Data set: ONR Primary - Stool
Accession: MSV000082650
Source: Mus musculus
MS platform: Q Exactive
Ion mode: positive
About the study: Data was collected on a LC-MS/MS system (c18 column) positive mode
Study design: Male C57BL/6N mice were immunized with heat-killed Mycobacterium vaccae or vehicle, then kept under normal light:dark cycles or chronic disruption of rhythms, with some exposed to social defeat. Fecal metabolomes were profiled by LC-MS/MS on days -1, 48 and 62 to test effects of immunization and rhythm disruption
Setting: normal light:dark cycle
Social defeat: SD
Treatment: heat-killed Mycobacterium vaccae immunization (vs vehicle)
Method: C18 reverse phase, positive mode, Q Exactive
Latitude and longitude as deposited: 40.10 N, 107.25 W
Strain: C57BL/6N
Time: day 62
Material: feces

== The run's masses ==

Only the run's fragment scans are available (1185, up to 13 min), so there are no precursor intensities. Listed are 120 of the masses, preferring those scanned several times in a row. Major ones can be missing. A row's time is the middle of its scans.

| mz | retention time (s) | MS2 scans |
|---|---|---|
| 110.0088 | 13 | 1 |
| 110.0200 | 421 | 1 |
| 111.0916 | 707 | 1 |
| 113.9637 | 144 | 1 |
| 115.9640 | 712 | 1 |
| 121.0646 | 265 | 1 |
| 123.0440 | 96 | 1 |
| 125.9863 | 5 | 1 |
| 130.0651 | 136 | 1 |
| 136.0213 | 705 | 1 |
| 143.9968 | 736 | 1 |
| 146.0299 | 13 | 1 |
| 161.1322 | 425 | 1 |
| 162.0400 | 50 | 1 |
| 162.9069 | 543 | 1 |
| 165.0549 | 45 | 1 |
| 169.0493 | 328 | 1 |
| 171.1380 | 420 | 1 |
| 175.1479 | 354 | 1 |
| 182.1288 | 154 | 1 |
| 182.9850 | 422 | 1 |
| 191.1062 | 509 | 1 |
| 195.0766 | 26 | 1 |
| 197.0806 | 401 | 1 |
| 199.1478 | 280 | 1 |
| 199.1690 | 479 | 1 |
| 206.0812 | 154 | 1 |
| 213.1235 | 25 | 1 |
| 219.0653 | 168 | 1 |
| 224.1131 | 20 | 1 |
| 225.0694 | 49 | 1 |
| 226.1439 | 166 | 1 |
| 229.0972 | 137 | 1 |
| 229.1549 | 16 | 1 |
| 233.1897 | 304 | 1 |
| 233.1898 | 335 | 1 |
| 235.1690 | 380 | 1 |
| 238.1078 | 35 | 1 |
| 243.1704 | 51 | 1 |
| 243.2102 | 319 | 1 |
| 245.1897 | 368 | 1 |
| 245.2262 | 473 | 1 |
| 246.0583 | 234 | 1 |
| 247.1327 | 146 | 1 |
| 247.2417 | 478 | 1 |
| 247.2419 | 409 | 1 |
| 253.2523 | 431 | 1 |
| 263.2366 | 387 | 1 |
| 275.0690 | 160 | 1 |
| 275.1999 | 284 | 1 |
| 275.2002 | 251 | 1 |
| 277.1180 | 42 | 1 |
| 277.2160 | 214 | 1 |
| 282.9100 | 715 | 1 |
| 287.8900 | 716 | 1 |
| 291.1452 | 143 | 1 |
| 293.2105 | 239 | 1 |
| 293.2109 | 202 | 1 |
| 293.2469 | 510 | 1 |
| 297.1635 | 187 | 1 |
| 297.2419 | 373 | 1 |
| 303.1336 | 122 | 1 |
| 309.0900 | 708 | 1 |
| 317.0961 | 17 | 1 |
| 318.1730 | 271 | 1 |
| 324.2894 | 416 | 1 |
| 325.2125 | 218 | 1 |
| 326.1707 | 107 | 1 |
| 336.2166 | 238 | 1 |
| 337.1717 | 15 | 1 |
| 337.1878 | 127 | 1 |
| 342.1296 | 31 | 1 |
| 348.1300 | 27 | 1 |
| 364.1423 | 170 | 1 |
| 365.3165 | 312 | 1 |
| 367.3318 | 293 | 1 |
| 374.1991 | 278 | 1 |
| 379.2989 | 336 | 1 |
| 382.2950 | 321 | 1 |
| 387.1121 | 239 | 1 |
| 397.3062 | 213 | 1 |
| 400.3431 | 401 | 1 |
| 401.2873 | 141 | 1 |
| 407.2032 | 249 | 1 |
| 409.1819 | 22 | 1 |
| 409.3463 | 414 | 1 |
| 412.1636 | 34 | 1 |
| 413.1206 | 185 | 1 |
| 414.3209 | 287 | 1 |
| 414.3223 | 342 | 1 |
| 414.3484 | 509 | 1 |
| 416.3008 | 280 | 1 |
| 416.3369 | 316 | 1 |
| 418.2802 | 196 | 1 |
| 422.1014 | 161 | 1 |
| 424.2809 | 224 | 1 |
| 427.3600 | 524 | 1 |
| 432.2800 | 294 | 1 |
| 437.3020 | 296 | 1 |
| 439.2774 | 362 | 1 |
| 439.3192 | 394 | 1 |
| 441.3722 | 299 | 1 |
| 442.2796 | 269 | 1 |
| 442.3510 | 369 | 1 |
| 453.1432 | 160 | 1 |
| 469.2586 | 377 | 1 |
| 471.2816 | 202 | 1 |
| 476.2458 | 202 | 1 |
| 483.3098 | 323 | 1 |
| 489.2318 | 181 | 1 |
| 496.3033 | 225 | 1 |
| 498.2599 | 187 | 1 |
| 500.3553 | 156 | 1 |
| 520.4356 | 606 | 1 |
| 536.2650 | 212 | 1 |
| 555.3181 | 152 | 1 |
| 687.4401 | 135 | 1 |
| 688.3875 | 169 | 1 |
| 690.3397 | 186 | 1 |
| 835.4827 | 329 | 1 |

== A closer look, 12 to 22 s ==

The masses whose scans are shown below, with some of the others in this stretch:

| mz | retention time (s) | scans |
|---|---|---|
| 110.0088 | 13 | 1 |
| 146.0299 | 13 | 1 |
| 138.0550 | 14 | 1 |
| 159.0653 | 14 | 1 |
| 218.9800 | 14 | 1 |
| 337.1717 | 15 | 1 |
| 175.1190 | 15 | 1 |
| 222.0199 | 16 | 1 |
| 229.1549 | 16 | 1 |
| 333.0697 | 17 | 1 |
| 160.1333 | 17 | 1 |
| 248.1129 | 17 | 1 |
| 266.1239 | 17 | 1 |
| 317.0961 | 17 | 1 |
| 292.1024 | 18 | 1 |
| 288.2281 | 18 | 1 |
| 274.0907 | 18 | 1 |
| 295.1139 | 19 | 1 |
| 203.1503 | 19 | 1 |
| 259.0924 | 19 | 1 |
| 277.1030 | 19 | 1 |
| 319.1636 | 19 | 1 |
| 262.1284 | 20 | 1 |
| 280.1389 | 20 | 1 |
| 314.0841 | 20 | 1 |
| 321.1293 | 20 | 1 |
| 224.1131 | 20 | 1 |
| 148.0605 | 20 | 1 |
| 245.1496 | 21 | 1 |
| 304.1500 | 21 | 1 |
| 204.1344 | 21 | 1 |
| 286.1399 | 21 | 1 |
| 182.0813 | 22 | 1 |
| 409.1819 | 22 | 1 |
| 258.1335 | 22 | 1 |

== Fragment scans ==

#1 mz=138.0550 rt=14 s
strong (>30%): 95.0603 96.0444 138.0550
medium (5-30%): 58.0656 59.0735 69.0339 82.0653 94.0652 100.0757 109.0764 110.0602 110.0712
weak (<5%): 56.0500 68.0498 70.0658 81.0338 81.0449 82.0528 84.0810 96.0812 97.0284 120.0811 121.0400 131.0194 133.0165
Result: Composition C7H8NO2+; not identified further.
Assigned peaks:
- 68.0498 C4H6N+
- 69.0339 C4H5O+
- 82.0653 C5H8N+
- 94.0652 C6H8N+
- 96.0444 C5H6NO+
- 110.0602 C6H8NO+
- 138.0550 C7H8NO2+ precursor

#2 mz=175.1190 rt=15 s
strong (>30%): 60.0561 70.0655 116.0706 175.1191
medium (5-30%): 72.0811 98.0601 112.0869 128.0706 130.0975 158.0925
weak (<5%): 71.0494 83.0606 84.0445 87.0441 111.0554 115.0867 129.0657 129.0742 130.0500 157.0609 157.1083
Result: Arginine, C6H14N4O2, [M+H]+, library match (level 2). SMILES N=C(N)NCCCC(N)C(=O)O No standard was run, so an isomer is possible. Belongs to Organic acids and derivatives > Carboxylic acids and derivatives.
Assigned peaks:
- 70.0655 C4H8N+
- 71.0494 C4H7O+
- 72.0811 C4H10N+
- 98.0601 C5H8NO+
- 112.0869 C5H10N3+
- 115.0867 C5H11N2O+
- 116.0706 C5H10NO2+ (piece *CCCC(N)C(=O)O)
- 130.0975 C5H12N3O+
- 157.1083 C6H13N4O+
- 158.0925 C6H12N3O2+
- 175.1191 C6H15N4O2+ precursor

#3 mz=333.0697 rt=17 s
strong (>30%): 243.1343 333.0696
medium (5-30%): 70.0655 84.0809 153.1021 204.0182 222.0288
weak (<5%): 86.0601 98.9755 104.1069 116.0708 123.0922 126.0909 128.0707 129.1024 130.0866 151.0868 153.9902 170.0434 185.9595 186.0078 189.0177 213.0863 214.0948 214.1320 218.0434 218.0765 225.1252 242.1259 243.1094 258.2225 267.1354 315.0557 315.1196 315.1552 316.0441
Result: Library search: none. No confident formula. Fragments with one fitting formula: 130.0866 C6H12NO2+, 84.0809 C5H10N+, 70.0655 C4H8N+.

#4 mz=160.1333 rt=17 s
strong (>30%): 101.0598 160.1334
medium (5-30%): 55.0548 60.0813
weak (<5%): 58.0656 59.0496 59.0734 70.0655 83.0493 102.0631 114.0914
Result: Composition C8H18NO2+; not identified further.
Assigned peaks:
- 55.0548 C4H7+
- 58.0656 C3H8N+
- 59.0496 C3H7O+
- 60.0813 C3H10N+
- 83.0493 C5H7O+
- 101.0598 C5H9O2+
- 160.1334 C8H18NO2+ precursor

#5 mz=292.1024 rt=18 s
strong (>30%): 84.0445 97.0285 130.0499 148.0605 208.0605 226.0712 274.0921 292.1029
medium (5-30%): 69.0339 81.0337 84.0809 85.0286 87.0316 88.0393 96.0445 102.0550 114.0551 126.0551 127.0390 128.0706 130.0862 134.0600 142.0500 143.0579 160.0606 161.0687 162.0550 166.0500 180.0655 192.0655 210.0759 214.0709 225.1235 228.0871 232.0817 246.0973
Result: Composition C11H18NO8+; not identified further. Class: Carboxylic acids and derivatives.
Assigned peaks:
- 69.0339 C4H5O+
- 81.0337 C5H5O+
- 84.0445 C4H6NO+
- 84.0809 C5H10N+
- 85.0286 C4H5O2+
- 88.0393 C3H6NO2+
- 96.0445 C5H6NO+
- 97.0285 C5H5O2+
- 102.0550 C4H8NO2+
- 114.0551 C5H8NO2+
- 126.0551 C6H8NO2+
- 127.0390 C6H7O3+
- 128.0706 C6H10NO2+
- 130.0499 C5H8NO3+
- 130.0862 C6H12NO2+
- 134.0600 C8H8NO+
- 142.0500 C6H8NO3+
- 148.0605 C5H10NO4+
- 160.0606 C6H10NO4+
- 162.0550 C9H8NO2+
- 166.0500 C8H8NO3+
- 180.0655 C9H10NO3+
- 192.0655 C10H10NO3+
- 208.0605 C10H10NO4+
- 210.0759 C10H12NO4+
- 214.0709 C9H12NO5+
- 226.0712 C10H12NO5+
- 228.0871 C10H14NO5+
- 232.0817 C9H14NO6+
- 246.0973 C10H16NO6+
- 274.0921 C11H16NO7+
- 292.1029 C11H18NO8+ precursor

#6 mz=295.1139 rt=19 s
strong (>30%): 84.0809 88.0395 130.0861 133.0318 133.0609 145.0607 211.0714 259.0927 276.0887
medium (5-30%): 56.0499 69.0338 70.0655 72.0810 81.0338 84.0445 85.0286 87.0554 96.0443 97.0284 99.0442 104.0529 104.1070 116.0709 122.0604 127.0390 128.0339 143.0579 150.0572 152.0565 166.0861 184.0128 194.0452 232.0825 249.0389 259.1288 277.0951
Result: Ion formula probably C10H19N2O8+. Another ion of the same compound would help confirm this.
Assigned peaks:
- 56.0499 C3H6N+
- 69.0338 C4H5O+
- 70.0655 C4H8N+
- 72.0810 C4H10N+
- 81.0338 C5H5O+
- 84.0445 C4H6NO+
- 84.0809 C5H10N+
- 85.0286 C4H5O2+
- 87.0554 C3H7N2O+
- 88.0395 C3H6NO2+
- 96.0443 C5H6NO+
- 97.0284 C5H5O2+
- 99.0442 C5H7O2+
- 104.1070 C5H14NO+
- 116.0709 C5H10NO2+
- 122.0604 C7H8NO+
- 127.0390 C6H7O3+
- 128.0339 C5H6NO3+
- 130.0861 C6H12NO2+
- 133.0609 C4H9N2O3+
- 145.0607 C5H9N2O3+
- 166.0861 C9H12NO2+
- 194.0452 C9H8NO4+
- 211.0714 C9H11N2O4+
- 232.0825 C9H14NO6+
- 259.0927 C10H15N2O6+

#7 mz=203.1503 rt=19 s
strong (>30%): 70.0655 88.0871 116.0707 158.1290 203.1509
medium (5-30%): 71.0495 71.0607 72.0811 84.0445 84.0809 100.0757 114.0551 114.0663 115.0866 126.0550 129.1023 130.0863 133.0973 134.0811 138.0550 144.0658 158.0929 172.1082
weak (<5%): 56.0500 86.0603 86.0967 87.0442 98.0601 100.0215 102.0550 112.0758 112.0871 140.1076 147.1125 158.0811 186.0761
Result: Ion C8H19N4O2+, likely [M+H]+ of C8H18N4O2; structure open. Class: Carboxylic acids and derivatives.
Structure candidates for C8H18N4O2 [M+H]+, most likely first:
- Symmetric dimethylarginine, CN=C(NC)NCCCC(N)C(=O)O (0.18)
- something else (0.82)
Assigned peaks:
- 70.0655 C4H8N+
- 71.0495 C4H7O+
- 71.0607 C3H7N2+
- 72.0811 C4H10N+
- 84.0445 C4H6NO+
- 84.0809 C5H10N+
- 87.0442 C4H7O2+
- 88.0871 C3H10N3+
- 100.0757 C5H10NO+
- 102.0550 C4H8NO2+
- 114.0551 C5H8NO2+
- 114.0663 C4H8N3O+
- 115.0866 C5H11N2O+
- 116.0707 C5H10NO2+
- 129.1023 C6H13N2O+
- 130.0863 C6H12NO2+
- 133.0973 C5H13N2O2+
- 158.0929 C6H12N3O2+
- 158.1290 C7H16N3O+
- 172.1082 C7H14N3O2+
- 203.1509 C8H19N4O2+ precursor

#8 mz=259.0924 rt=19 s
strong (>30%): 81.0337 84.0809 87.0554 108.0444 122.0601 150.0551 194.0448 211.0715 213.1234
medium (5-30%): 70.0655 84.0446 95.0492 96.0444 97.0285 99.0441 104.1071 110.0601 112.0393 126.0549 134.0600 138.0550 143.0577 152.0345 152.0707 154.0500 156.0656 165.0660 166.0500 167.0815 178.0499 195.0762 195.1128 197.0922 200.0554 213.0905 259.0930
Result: Composition C10H15N2O6+; not identified further.
Assigned peaks:
- 70.0655 C4H8N+
- 81.0337 C5H5O+
- 84.0446 C4H6NO+
- 84.0809 C5H10N+
- 87.0554 C3H7N2O+
- 95.0492 C6H7O+
- 96.0444 C5H6NO+
- 97.0285 C5H5O2+
- 99.0441 C5H7O2+
- 108.0444 C6H6NO+
- 110.0601 C6H8NO+
- 112.0393 C5H6NO2+
- 122.0601 C7H8NO+
- 126.0549 C6H8NO2+
- 134.0600 C8H8NO+
- 138.0550 C7H8NO2+
- 150.0551 C8H8NO2+
- 152.0345 C7H6NO3+
- 152.0707 C8H10NO2+
- 154.0500 C7H8NO3+
- 156.0656 C7H10NO3+
- 165.0660 C8H9N2O2+
- 166.0500 C8H8NO3+
- 167.0815 C8H11N2O2+
- 178.0499 C9H8NO3+
- 194.0448 C9H8NO4+
- 195.0762 C9H11N2O3+
- 197.0922 C9H13N2O3+
- 200.0554 C8H10NO5+
- 211.0715 C9H11N2O4+
- 259.0930 C10H15N2O6+ precursor

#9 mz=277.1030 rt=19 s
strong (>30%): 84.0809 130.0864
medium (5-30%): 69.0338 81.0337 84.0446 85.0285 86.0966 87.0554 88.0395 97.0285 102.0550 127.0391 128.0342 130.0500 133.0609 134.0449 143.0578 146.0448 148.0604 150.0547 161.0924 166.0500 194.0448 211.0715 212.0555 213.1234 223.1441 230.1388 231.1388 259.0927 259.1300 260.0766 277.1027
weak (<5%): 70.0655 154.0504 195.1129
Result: Ion formula probably C10H17N2O7+.
Assigned peaks:
- 69.0338 C4H5O+
- 70.0655 C4H8N+
- 81.0337 C5H5O+
- 84.0446 C4H6NO+
- 84.0809 C5H10N+
- 85.0285 C4H5O2+
- 86.0966 C5H12N+
- 87.0554 C3H7N2O+
- 88.0395 C3H6NO2+
- 97.0285 C5H5O2+
- 102.0550 C4H8NO2+
- 127.0391 C6H7O3+
- 128.0342 C5H6NO3+
- 130.0500 C5H8NO3+
- 130.0864 C6H12NO2+
- 133.0609 C4H9N2O3+
- 134.0449 C4H8NO4+
- 146.0448 C5H8NO4+
- 148.0604 C5H10NO4+
- 150.0547 C8H8NO2+
- 154.0504 C7H8NO3+
- 161.0924 C6H13N2O3+
- 166.0500 C8H8NO3+
- 194.0448 C9H8NO4+
- 211.0715 C9H11N2O4+
- 212.0555 C9H10NO5+
- 259.0927 C10H15N2O6+
- 260.0766 C10H14NO7+
- 277.1027 C10H17N2O7+ precursor

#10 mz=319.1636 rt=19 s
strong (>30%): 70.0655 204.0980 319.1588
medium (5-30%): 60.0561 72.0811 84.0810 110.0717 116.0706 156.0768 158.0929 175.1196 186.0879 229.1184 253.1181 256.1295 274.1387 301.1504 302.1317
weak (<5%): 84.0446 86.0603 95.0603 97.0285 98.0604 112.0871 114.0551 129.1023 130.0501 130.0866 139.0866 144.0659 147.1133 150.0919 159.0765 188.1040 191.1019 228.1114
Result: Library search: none. No confident formula. Fragments with one fitting formula: 159.0765 C6H11N2O3+, 156.0768 C6H10N3O2+, 150.0919 C9H12NO+, 147.1133 C6H15N2O2+, 144.0659 C6H10NO3+, 139.0866 C7H11N2O+, 130.0866 C6H12NO2+, 130.0501 C5H8NO3+, 129.1023 C6H13N2O+, 116.0706 C5H10NO2+, 114.0551 C5H8NO2+, 112.0871 C5H10N3+, 98.0604 C5H8NO+, 97.0285 C5H5O2+, 95.0603 C5H7N2+, 86.0603 C4H8NO+, 84.0810 C5H10N+, 84.0446 C4H6NO+, 72.0811 C4H10N+, 70.0655 C4H8N+.

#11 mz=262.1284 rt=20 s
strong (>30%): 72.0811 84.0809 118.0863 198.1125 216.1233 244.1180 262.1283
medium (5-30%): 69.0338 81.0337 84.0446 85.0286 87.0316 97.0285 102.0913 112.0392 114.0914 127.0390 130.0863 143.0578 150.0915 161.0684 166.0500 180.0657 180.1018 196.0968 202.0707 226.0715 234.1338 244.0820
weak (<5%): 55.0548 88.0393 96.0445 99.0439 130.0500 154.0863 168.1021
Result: Composition C11H20NO6+; not identified further. Class: Carboxylic acids and derivatives.
Assigned peaks:
- 69.0338 C4H5O+
- 72.0811 C4H10N+
- 81.0337 C5H5O+
- 84.0446 C4H6NO+
- 84.0809 C5H10N+
- 85.0286 C4H5O2+
- 88.0393 C3H6NO2+
- 96.0445 C5H6NO+
- 97.0285 C5H5O2+
- 99.0439 C5H7O2+
- 102.0913 C5H12NO+
- 112.0392 C5H6NO2+
- 114.0914 C6H12NO+
- 118.0863 C5H12NO2+
- 127.0390 C6H7O3+
- 130.0863 C6H12NO2+
- 150.0915 C9H12NO+
- 154.0863 C8H12NO2+
- 166.0500 C8H8NO3+
- 180.0657 C9H10NO3+
- 180.1018 C10H14NO2+
- 196.0968 C10H14NO3+
- 198.1125 C10H16NO3+
- 202.0707 C8H12NO5+
- 216.1233 C10H18NO4+
- 234.1338 C10H20NO5+
- 244.1180 C11H18NO5+
- 262.1283 C11H20NO6+ precursor

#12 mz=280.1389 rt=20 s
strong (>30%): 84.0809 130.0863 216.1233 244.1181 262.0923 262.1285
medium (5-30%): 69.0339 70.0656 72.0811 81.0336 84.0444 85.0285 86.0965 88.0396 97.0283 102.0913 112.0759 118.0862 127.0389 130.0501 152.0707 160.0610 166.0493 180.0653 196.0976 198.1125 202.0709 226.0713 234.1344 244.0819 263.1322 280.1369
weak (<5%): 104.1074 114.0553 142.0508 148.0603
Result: Ion C11H22NO7+, likely [M+H]+ of C11H21NO7; structure open. Class: Carboxylic acids and derivatives.
Structure candidates for C11H21NO7 [M+H]+, most likely first:
- CC(C)C(NCC(=O)C(O)C(O)C(O)CO)C(=O)O (0.14)
- N-(1-Deoxy-1-fructosyl)valine, CC(C)C(NCC1(O)OC(CO)C(O)C1O)C(=O)O (0.11)
- N-(1-deoxy-fructopyranos-1-yl)-valine betaine, CC(C)C(NCC1(O)OCC(O)C(O)C1O)C(=O)O (0.09)
- something else (0.66)
Assigned peaks:
- 69.0339 C4H5O+
- 70.0656 C4H8N+
- 72.0811 C4H10N+
- 81.0336 C5H5O+
- 84.0444 C4H6NO+
- 84.0809 C5H10N+
- 85.0285 C4H5O2+
- 86.0965 C5H12N+
- 88.0396 C3H6NO2+
- 97.0283 C5H5O2+
- 102.0913 C5H12NO+
- 112.0759 C6H10NO+
- 114.0553 C5H8NO2+
- 118.0862 C5H12NO2+
- 127.0389 C6H7O3+
- 130.0501 C5H8NO3+
- 130.0863 C6H12NO2+
- 148.0603 C5H10NO4+
- 152.0707 C8H10NO2+
- 160.0610 C6H10NO4+
- 166.0493 C8H8NO3+
- 180.0653 C9H10NO3+
- 196.0976 C10H14NO3+
- 198.1125 C10H16NO3+
- 202.0709 C8H12NO5+
- 216.1233 C10H18NO4+
- 234.1344 C10H20NO5+
- 244.1181 C11H18NO5+
- 262.1285 C11H20NO6+
- 280.1369 C11H22NO7+ precursor

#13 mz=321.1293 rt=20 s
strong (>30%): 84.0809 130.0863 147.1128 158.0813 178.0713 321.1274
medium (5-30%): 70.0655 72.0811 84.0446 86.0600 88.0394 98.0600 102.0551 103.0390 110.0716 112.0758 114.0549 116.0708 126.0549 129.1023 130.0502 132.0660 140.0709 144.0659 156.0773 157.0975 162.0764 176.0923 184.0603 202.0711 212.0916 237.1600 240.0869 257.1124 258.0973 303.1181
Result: Ion C12H21N2O8+, likely [M+H]+ of C12H20N2O8; structure open. Class: Carboxylic acids and derivatives.
Structure candidates for C12H20N2O8 [M+H]+, most likely first:
- Mugineic acid, O=C(O)C(O)CCNC(C(=O)O)C(O)CN1CCC1C(=O)O (0.14)
- something else (0.86)
Assigned peaks:
- 70.0655 C4H8N+
- 72.0811 C4H10N+
- 84.0446 C4H6NO+
- 84.0809 C5H10N+
- 86.0600 C4H8NO+
- 88.0394 C3H6NO2+
- 98.0600 C5H8NO+
- 102.0551 C4H8NO2+
- 103.0390 C4H7O3+
- 112.0758 C6H10NO+
- 114.0549 C5H8NO2+
- 116.0708 C5H10NO2+
- 126.0549 C6H8NO2+
- 129.1023 C6H13N2O+
- 130.0502 C5H8NO3+
- 130.0863 C6H12NO2+
- 132.0660 C5H10NO3+
- 140.0709 C7H10NO2+
- 144.0659 C6H10NO3+
- 147.1128 C6H15N2O2+
- 157.0975 C7H13N2O2+
- 158.0813 C7H12NO3+
- 162.0764 C6H12NO4+
- 176.0923 C7H14NO4+
- 178.0713 C6H12NO5+
- 184.0603 C8H10NO4+
- 202.0711 C8H12NO5+
- 212.0916 C10H14NO4+
- 240.0869 C11H14NO5+
- 257.1124 C11H17N2O5+
- 258.0973 C11H16NO6+
- 303.1181 C12H19N2O7+
- 321.1274 C12H21N2O8+ precursor

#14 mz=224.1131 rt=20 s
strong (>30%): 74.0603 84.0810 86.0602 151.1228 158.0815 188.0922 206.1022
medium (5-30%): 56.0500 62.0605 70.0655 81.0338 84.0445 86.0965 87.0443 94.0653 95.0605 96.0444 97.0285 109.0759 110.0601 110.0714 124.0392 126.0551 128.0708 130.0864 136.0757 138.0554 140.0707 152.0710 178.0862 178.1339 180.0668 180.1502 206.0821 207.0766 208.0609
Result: Ion C8H18NO6+, likely [M+H]+ of C8H17NO6; structure open. Class: Organooxygen compounds.
Structure candidates for C8H17NO6 [M+H]+, most likely first:
- O=CC(NCCO)C(O)C(O)C(O)CO (in silico) (0.09)
- 3-(2-hydroxyethylamino)-6-(hydroxymethyl)oxane-2,4,5-triol, OCCNC1C(O)OC(CO)C(O)C1O (0.03)
- something else (0.88)
Assigned peaks:
- 56.0500 C3H6N+
- 62.0605 C2H8NO+
- 70.0655 C4H8N+
- 74.0603 C3H8NO+
- 81.0338 C5H5O+
- 84.0445 C4H6NO+
- 84.0810 C5H10N+
- 86.0602 C4H8NO+
- 86.0965 C5H12N+
- 87.0443 C4H7O2+
- 94.0653 C6H8N+
- 96.0444 C5H6NO+
- 97.0285 C5H5O2+
- 110.0601 C6H8NO+
- 124.0392 C6H6NO2+
- 126.0551 C6H8NO2+
- 128.0708 C6H10NO2+
- 130.0864 C6H12NO2+
- 138.0554 C7H8NO2+
- 140.0707 C7H10NO2+
- 152.0710 C8H10NO2+
- 158.0815 C7H12NO3+
- 188.0922 C8H14NO4+
- 206.1022 C8H16NO5+

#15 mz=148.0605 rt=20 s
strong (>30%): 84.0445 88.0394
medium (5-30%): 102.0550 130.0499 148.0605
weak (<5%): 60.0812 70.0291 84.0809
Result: Composition C5H10NO4+; not identified further. Class: Carboxylic acids and derivatives.
Assigned peaks:
- 84.0445 C4H6NO+
- 88.0394 C3H6NO2+
- 102.0550 C4H8NO2+
- 130.0499 C5H8NO3+
- 148.0605 C5H10NO4+ precursor

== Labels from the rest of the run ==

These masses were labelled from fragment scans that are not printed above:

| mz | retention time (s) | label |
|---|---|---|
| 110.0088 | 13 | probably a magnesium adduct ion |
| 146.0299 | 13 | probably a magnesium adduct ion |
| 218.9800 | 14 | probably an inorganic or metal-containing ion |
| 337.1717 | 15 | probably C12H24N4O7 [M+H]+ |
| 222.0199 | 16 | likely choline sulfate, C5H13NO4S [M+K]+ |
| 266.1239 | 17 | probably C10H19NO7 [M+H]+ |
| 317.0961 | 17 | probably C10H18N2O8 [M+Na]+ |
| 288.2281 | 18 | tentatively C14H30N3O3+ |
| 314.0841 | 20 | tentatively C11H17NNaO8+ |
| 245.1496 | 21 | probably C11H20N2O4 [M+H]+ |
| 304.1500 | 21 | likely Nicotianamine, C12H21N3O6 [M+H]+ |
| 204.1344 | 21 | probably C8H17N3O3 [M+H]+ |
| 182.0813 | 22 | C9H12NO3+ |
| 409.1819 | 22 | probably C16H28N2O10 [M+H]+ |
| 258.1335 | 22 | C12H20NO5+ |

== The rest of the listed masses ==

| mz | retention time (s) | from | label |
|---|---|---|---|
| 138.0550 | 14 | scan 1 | C7H8NO2+ |
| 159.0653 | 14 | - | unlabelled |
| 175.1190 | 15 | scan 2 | putatively Arginine, C6H14N4O2 [M+H]+ |
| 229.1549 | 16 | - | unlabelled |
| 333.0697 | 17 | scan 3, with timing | probably [M+K]+ of the molecule that gives 317.0961 (C10H18N2O8) |
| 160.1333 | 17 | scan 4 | C8H18NO2+ |
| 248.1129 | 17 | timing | probably [M+H-H2O]+ of the molecule that gives 266.1239 (C10H19NO7) |
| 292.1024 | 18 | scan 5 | C11H18NO8+ |
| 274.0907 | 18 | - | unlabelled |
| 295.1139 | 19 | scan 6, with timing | probably [M+H]+ of the molecule that gives 317.0961 (C10H18N2O8) |
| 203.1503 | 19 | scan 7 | probably C8H18N4O2 [M+H]+ |
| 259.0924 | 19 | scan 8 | C10H15N2O6+ |
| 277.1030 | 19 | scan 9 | tentatively C10H17N2O7+ |
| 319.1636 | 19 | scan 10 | unlabelled |
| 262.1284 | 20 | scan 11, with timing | probably [M+H-H2O]+ of the molecule that gives 280.1389 (C11H21NO7) |
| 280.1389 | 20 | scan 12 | probably C11H21NO7 [M+H]+ |
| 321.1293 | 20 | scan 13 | probably C12H20N2O8 [M+H]+ |
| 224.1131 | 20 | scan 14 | probably C8H17NO6 [M+H]+ |
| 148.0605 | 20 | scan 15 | C5H10NO4+ |
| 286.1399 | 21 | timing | probably [M+H-H2O]+ of the molecule that gives 304.1500 (likely Nicotianamine) |

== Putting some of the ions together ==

- At 17 s, 2 masses probably come from one molecule, C10H19NO7: 266.1239 [M+H]+ and 248.1129 [M+H-H2O]+.
- At 17 s, 3 masses probably come from one molecule, C10H18N2O8: 317.0961 [M+Na]+, 295.1139 [M+H]+ and 333.0697 [M+K]+.
- At 20 s, 2 masses probably come from one molecule, C11H21NO7: 280.1389 [M+H]+ and 262.1284 [M+H-H2O]+.
- At 21 s, 2 masses probably come from one molecule, likely Nicotianamine (C12H21N3O6): 304.1500 [M+H]+ and 286.1399 [M+H-H2O]+.